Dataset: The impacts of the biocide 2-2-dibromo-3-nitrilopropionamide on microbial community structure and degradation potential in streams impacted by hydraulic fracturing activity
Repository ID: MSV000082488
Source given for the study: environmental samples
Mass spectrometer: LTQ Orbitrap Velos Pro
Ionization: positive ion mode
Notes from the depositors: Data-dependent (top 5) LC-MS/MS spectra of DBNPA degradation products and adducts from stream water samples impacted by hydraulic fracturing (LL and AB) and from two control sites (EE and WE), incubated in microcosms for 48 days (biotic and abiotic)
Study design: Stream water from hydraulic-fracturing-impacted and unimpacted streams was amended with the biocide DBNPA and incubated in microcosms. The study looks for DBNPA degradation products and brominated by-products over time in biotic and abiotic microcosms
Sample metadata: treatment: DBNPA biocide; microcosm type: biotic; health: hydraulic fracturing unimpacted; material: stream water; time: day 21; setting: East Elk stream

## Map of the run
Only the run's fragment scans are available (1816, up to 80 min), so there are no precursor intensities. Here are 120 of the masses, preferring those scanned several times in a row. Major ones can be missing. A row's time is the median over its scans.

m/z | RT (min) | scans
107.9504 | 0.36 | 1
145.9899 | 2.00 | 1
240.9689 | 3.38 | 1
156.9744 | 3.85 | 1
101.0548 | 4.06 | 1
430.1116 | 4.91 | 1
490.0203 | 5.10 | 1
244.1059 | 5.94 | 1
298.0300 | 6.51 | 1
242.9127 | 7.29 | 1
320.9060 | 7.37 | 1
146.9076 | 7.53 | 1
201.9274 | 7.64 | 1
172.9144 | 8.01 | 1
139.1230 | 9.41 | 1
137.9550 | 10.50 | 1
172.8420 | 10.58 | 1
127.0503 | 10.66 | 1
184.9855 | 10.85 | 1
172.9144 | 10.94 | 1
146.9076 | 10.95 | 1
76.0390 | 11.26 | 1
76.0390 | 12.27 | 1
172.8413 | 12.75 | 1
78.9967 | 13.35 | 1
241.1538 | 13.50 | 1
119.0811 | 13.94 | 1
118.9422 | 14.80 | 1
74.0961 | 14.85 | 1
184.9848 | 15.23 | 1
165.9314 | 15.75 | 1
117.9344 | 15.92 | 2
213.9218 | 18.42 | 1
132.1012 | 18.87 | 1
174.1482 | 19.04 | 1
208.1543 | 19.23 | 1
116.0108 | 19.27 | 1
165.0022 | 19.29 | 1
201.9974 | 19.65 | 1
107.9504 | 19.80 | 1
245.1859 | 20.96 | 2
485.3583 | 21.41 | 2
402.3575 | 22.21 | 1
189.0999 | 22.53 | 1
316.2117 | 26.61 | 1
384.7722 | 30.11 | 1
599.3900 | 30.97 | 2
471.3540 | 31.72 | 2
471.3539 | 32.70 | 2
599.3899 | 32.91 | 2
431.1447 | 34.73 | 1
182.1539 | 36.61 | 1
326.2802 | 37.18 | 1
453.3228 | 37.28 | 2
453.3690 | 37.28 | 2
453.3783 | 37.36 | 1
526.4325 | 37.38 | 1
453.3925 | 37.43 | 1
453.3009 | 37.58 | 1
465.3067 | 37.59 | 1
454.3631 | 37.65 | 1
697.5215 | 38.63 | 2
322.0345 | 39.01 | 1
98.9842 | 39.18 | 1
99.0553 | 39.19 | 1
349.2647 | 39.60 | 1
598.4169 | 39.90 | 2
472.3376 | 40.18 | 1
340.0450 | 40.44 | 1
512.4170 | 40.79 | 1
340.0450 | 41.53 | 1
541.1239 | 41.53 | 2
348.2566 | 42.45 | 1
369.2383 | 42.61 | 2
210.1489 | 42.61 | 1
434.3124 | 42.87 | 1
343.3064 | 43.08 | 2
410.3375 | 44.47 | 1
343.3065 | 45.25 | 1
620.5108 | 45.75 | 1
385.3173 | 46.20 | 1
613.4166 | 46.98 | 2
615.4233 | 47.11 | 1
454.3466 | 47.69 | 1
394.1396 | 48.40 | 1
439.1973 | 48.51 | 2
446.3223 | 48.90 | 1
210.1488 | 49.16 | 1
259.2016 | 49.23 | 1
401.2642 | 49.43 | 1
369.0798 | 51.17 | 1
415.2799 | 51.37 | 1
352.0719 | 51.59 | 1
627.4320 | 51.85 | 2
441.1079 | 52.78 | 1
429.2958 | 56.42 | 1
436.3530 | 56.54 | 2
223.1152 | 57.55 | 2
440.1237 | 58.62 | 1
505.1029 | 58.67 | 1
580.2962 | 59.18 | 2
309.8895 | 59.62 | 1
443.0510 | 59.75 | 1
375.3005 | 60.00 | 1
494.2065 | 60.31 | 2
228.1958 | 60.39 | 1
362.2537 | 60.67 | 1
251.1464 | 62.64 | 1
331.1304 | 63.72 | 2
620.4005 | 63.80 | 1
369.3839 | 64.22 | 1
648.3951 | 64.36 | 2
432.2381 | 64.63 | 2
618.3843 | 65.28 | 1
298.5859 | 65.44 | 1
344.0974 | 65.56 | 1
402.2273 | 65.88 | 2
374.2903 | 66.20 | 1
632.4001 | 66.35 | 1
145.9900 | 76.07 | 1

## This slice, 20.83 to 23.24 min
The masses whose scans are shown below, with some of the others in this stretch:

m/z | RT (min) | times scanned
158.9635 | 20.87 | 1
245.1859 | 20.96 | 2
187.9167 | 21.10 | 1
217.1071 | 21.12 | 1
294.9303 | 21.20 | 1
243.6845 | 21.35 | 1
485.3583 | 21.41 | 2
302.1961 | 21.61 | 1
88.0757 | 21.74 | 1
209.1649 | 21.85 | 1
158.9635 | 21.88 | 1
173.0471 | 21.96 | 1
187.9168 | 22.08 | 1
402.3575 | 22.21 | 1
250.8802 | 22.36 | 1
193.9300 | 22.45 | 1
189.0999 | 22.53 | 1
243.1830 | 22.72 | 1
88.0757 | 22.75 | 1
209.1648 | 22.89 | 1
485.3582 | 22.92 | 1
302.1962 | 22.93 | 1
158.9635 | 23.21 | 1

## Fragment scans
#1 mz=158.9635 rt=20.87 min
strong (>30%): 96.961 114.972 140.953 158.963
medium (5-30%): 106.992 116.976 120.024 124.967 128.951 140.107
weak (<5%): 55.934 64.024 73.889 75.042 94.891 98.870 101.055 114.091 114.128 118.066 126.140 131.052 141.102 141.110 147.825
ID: Likely salt cluster ion. Estimated probability 0.80.

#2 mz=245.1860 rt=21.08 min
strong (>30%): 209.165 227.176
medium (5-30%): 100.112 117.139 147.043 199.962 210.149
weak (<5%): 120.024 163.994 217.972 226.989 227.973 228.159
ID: C12H25N2O3+; most likely C12H24N2O3 as [M+H]+. No structure assigned. Estimated probability 0.96.
Fragment ions:
- m/z 100.112 C6H14N+
- m/z 117.139 C6H17N2+
- m/z 209.165 C12H21N2O+
- m/z 210.149 C12H20NO2+
- m/z 227.176 C12H23N2O2+
Candidates for C12H24N2O3 [M+H]+, with the chance of each:
- 6-(6-aminohexylamino)-6-oxohexanoic acid, NCCCCCCNC(=O)CCCCC(=O)O (in silico): 0.14
- other: 0.86

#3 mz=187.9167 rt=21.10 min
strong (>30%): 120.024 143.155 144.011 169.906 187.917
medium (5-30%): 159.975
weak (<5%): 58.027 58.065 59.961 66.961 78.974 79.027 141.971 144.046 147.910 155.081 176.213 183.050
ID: Neutral losses: H2O to 169.906. No formula scored well. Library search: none.

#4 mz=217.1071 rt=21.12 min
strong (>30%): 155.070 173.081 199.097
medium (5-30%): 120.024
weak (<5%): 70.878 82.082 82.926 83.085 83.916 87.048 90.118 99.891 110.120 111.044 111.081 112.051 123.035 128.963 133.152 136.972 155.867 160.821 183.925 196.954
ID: Tentative composition C10H17O5+. The call may need more than this one scan. Estimated probability 0.79.
Fragment ions:
- m/z 111.044 C6H7O2+
- m/z 111.081 C7H11O+
- m/z 155.070 C8H11O3+
- m/z 173.081 C8H13O4+
- m/z 199.097 C10H15O4+
Candidates, with the chance of each:
- bis(2-hydroxyethyl) hexanedioate, O=C(CCCCC(=O)OCCO)OCCO as [M+H-H2O]+: 0.10
- Lactone G (AA-DEG), O=C1CCCCC(=O)OCCOCCO1 as [M+H]+: 0.10
- 6-[2-(2-hydroxyethoxy)ethoxy]-6-oxohexanoic acid, O=C(O)CCCCC(=O)OCCOCCO as [M+H-H2O]+: 0.07
- other: 0.73

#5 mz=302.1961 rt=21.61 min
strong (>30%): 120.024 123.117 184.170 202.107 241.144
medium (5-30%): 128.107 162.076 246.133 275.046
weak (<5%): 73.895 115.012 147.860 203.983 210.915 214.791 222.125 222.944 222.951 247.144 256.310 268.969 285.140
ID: C15H28NO5+; most likely C15H27NO5 as [M+H]+. No structure assigned. Estimated probability 0.90. Class: Fatty Acyls.
Fragment ions:
- m/z 123.117 C9H15+
- m/z 128.107 C7H14NO+
- m/z 162.076 C6H12NO4+
- m/z 184.170 C11H22NO+
- m/z 202.107 C9H16NO4+
- m/z 241.144 C13H21O4+
- m/z 246.133 C11H20NO5+
Candidates for C15H27NO5 [M+H]+, with the chance of each:
- CC1(C)CC(OC(=O)CCC(=O)O)CC(C)(C)N1CCO: 0.15
- CC1(C)CC(O)CC(C)(C)N1CCOC(=O)CCC(=O)O: 0.08
- CCON1C(C)(C)CC(OC(=O)CCC(=O)O)CC1(C)C: 0.04
- CC(O)N1C(C)(C)CC(OC(=O)CCC(=O)O)CC1(C)C: 0.04
- other: 0.69

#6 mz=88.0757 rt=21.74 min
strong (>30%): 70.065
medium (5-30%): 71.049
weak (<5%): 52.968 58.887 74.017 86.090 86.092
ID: C4H10NO+; most likely C4H9NO as [M+H]+. No structure assigned. Estimated probability 0.93.
Fragment ions:
- m/z 70.065 C4H8N+
- m/z 71.049 C4H7O+
Candidates for C4H9NO [M+H]+, with the chance of each:
- 3-iminobutan-2-ol, CC(=N)C(C)O: 0.06
- 4-iminobutan-2-ol, CC(O)CC=N: 0.06
- 4-iminobutan-1-ol, N=CCCCO: 0.05
- other: 0.83

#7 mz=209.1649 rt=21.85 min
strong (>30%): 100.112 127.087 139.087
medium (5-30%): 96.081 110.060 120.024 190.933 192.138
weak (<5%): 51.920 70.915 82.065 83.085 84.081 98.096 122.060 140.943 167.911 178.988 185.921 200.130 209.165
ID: C12H21N2O+; most likely C12H20N2O as [M+H]+. No structure assigned. Estimated probability 0.92.
Fragment ions:
- m/z 83.085 C6H11+
- m/z 96.081 C6H10N+
- m/z 100.112 C6H14N+
- m/z 110.060 C6H8NO+
- m/z 127.087 C6H11N2O+
- m/z 139.087 C7H11N2O+
- m/z 192.138 C12H18NO+
- m/z 209.165 C12H21N2O+ (precursor)

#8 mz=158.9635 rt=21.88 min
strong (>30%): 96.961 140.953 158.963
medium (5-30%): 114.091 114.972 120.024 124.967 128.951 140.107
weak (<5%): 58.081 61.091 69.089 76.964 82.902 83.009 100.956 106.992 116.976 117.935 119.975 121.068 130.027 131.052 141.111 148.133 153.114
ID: Likely salt cluster ion. Estimated probability 0.80.

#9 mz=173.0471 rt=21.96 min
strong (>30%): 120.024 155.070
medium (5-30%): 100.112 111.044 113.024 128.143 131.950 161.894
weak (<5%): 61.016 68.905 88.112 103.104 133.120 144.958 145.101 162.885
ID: No formula scored well. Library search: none.

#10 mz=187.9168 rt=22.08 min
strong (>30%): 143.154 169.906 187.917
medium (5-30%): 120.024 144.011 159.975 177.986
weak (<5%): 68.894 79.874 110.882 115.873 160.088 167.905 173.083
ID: Neutral losses: H2O to 169.906. No formula scored well. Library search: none.

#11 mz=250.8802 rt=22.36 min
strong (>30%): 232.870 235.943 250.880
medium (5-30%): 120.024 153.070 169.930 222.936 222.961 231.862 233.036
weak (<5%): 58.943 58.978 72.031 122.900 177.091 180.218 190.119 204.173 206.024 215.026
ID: Likely inorganic or metal-containing ion. Estimated probability 0.80.

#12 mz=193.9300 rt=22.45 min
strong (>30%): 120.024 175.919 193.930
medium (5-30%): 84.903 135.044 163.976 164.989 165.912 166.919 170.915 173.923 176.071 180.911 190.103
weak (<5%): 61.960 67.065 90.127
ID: Neutral losses: H2O to 175.919, HCN to 166.919. No formula scored well. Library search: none.

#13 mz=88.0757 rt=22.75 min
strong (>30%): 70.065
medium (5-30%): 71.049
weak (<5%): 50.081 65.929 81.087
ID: C4H10NO+; most likely C4H9NO as [M+H]+. No structure assigned. Estimated probability 0.93.
Fragment ions:
- m/z 70.065 C4H8N+
- m/z 71.049 C4H7O+
Candidates for C4H9NO [M+H]+, with the chance of each:
- 3-aminobut-3-en-2-ol, C=C(N)C(C)O: 0.18
- 2-methylazetidin-2-ol, CC1(O)CCN1: 0.14
- 3-methylazetidin-2-ol, CC1CNC1O: 0.07
- other: 0.61

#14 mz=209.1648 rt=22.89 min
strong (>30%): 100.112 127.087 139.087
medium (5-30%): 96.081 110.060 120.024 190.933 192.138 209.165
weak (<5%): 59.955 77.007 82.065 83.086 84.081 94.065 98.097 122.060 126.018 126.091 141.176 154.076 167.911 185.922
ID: C12H21N2O+; most likely C12H20N2O as [M+H]+. No structure assigned. Estimated probability 0.92.
Fragment ions:
- m/z 83.086 C6H11+
- m/z 96.081 C6H10N+
- m/z 98.097 C6H12N+
- m/z 100.112 C6H14N+
- m/z 110.060 C6H8NO+
- m/z 127.087 C6H11N2O+
- m/z 139.087 C7H11N2O+
- m/z 192.138 C12H18NO+
- m/z 209.165 C12H21N2O+ (precursor)

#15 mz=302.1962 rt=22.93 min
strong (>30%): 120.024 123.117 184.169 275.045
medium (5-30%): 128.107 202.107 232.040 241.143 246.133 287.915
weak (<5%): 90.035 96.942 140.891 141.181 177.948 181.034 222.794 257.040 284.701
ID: Neutral losses: C4H8 to 246.133. No formula scored well. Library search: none.

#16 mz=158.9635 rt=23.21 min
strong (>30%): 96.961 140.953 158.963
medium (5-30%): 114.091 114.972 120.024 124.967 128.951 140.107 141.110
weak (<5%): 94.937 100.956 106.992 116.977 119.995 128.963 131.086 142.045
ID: Likely salt cluster ion. Estimated probability 0.80.

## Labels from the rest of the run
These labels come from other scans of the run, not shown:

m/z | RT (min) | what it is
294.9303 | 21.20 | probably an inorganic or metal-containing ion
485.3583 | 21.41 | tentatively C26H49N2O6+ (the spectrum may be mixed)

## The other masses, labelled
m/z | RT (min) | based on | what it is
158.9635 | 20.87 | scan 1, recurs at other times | probably a salt cluster ion (perhaps background, or a peak's tail)
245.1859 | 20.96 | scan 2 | probably C12H24N2O3 [M+H]+
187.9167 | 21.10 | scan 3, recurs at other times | unknown (perhaps background, or a peak's tail)
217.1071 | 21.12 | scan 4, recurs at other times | tentatively C10H17O5+ (perhaps background, or a peak's tail)
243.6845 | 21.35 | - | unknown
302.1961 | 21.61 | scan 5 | probably C15H27NO5 [M+H]+
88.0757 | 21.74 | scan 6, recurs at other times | probably C4H9NO [M+H]+ (perhaps background, or a peak's tail)
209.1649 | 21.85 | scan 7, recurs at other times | probably C12H20N2O [M+H]+ (perhaps background, or a peak's tail)
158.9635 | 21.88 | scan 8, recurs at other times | probably a salt cluster ion (perhaps background, or a peak's tail)
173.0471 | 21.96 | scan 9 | unknown
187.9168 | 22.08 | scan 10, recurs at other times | unknown (perhaps background, or a peak's tail)
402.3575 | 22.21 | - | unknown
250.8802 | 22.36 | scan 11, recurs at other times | probably an inorganic or metal-containing ion (perhaps background, or a peak's tail)
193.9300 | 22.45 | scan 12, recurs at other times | unknown (perhaps background, or a peak's tail)
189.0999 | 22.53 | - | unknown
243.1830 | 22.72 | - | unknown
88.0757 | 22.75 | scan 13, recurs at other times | probably C4H9NO [M+H]+ (perhaps background, or a peak's tail)
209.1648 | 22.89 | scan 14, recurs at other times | probably C12H20N2O [M+H]+ (perhaps background, or a peak's tail)
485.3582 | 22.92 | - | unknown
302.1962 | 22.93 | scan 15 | unknown
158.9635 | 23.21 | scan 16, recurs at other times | probably a salt cluster ion (perhaps background, or a peak's tail)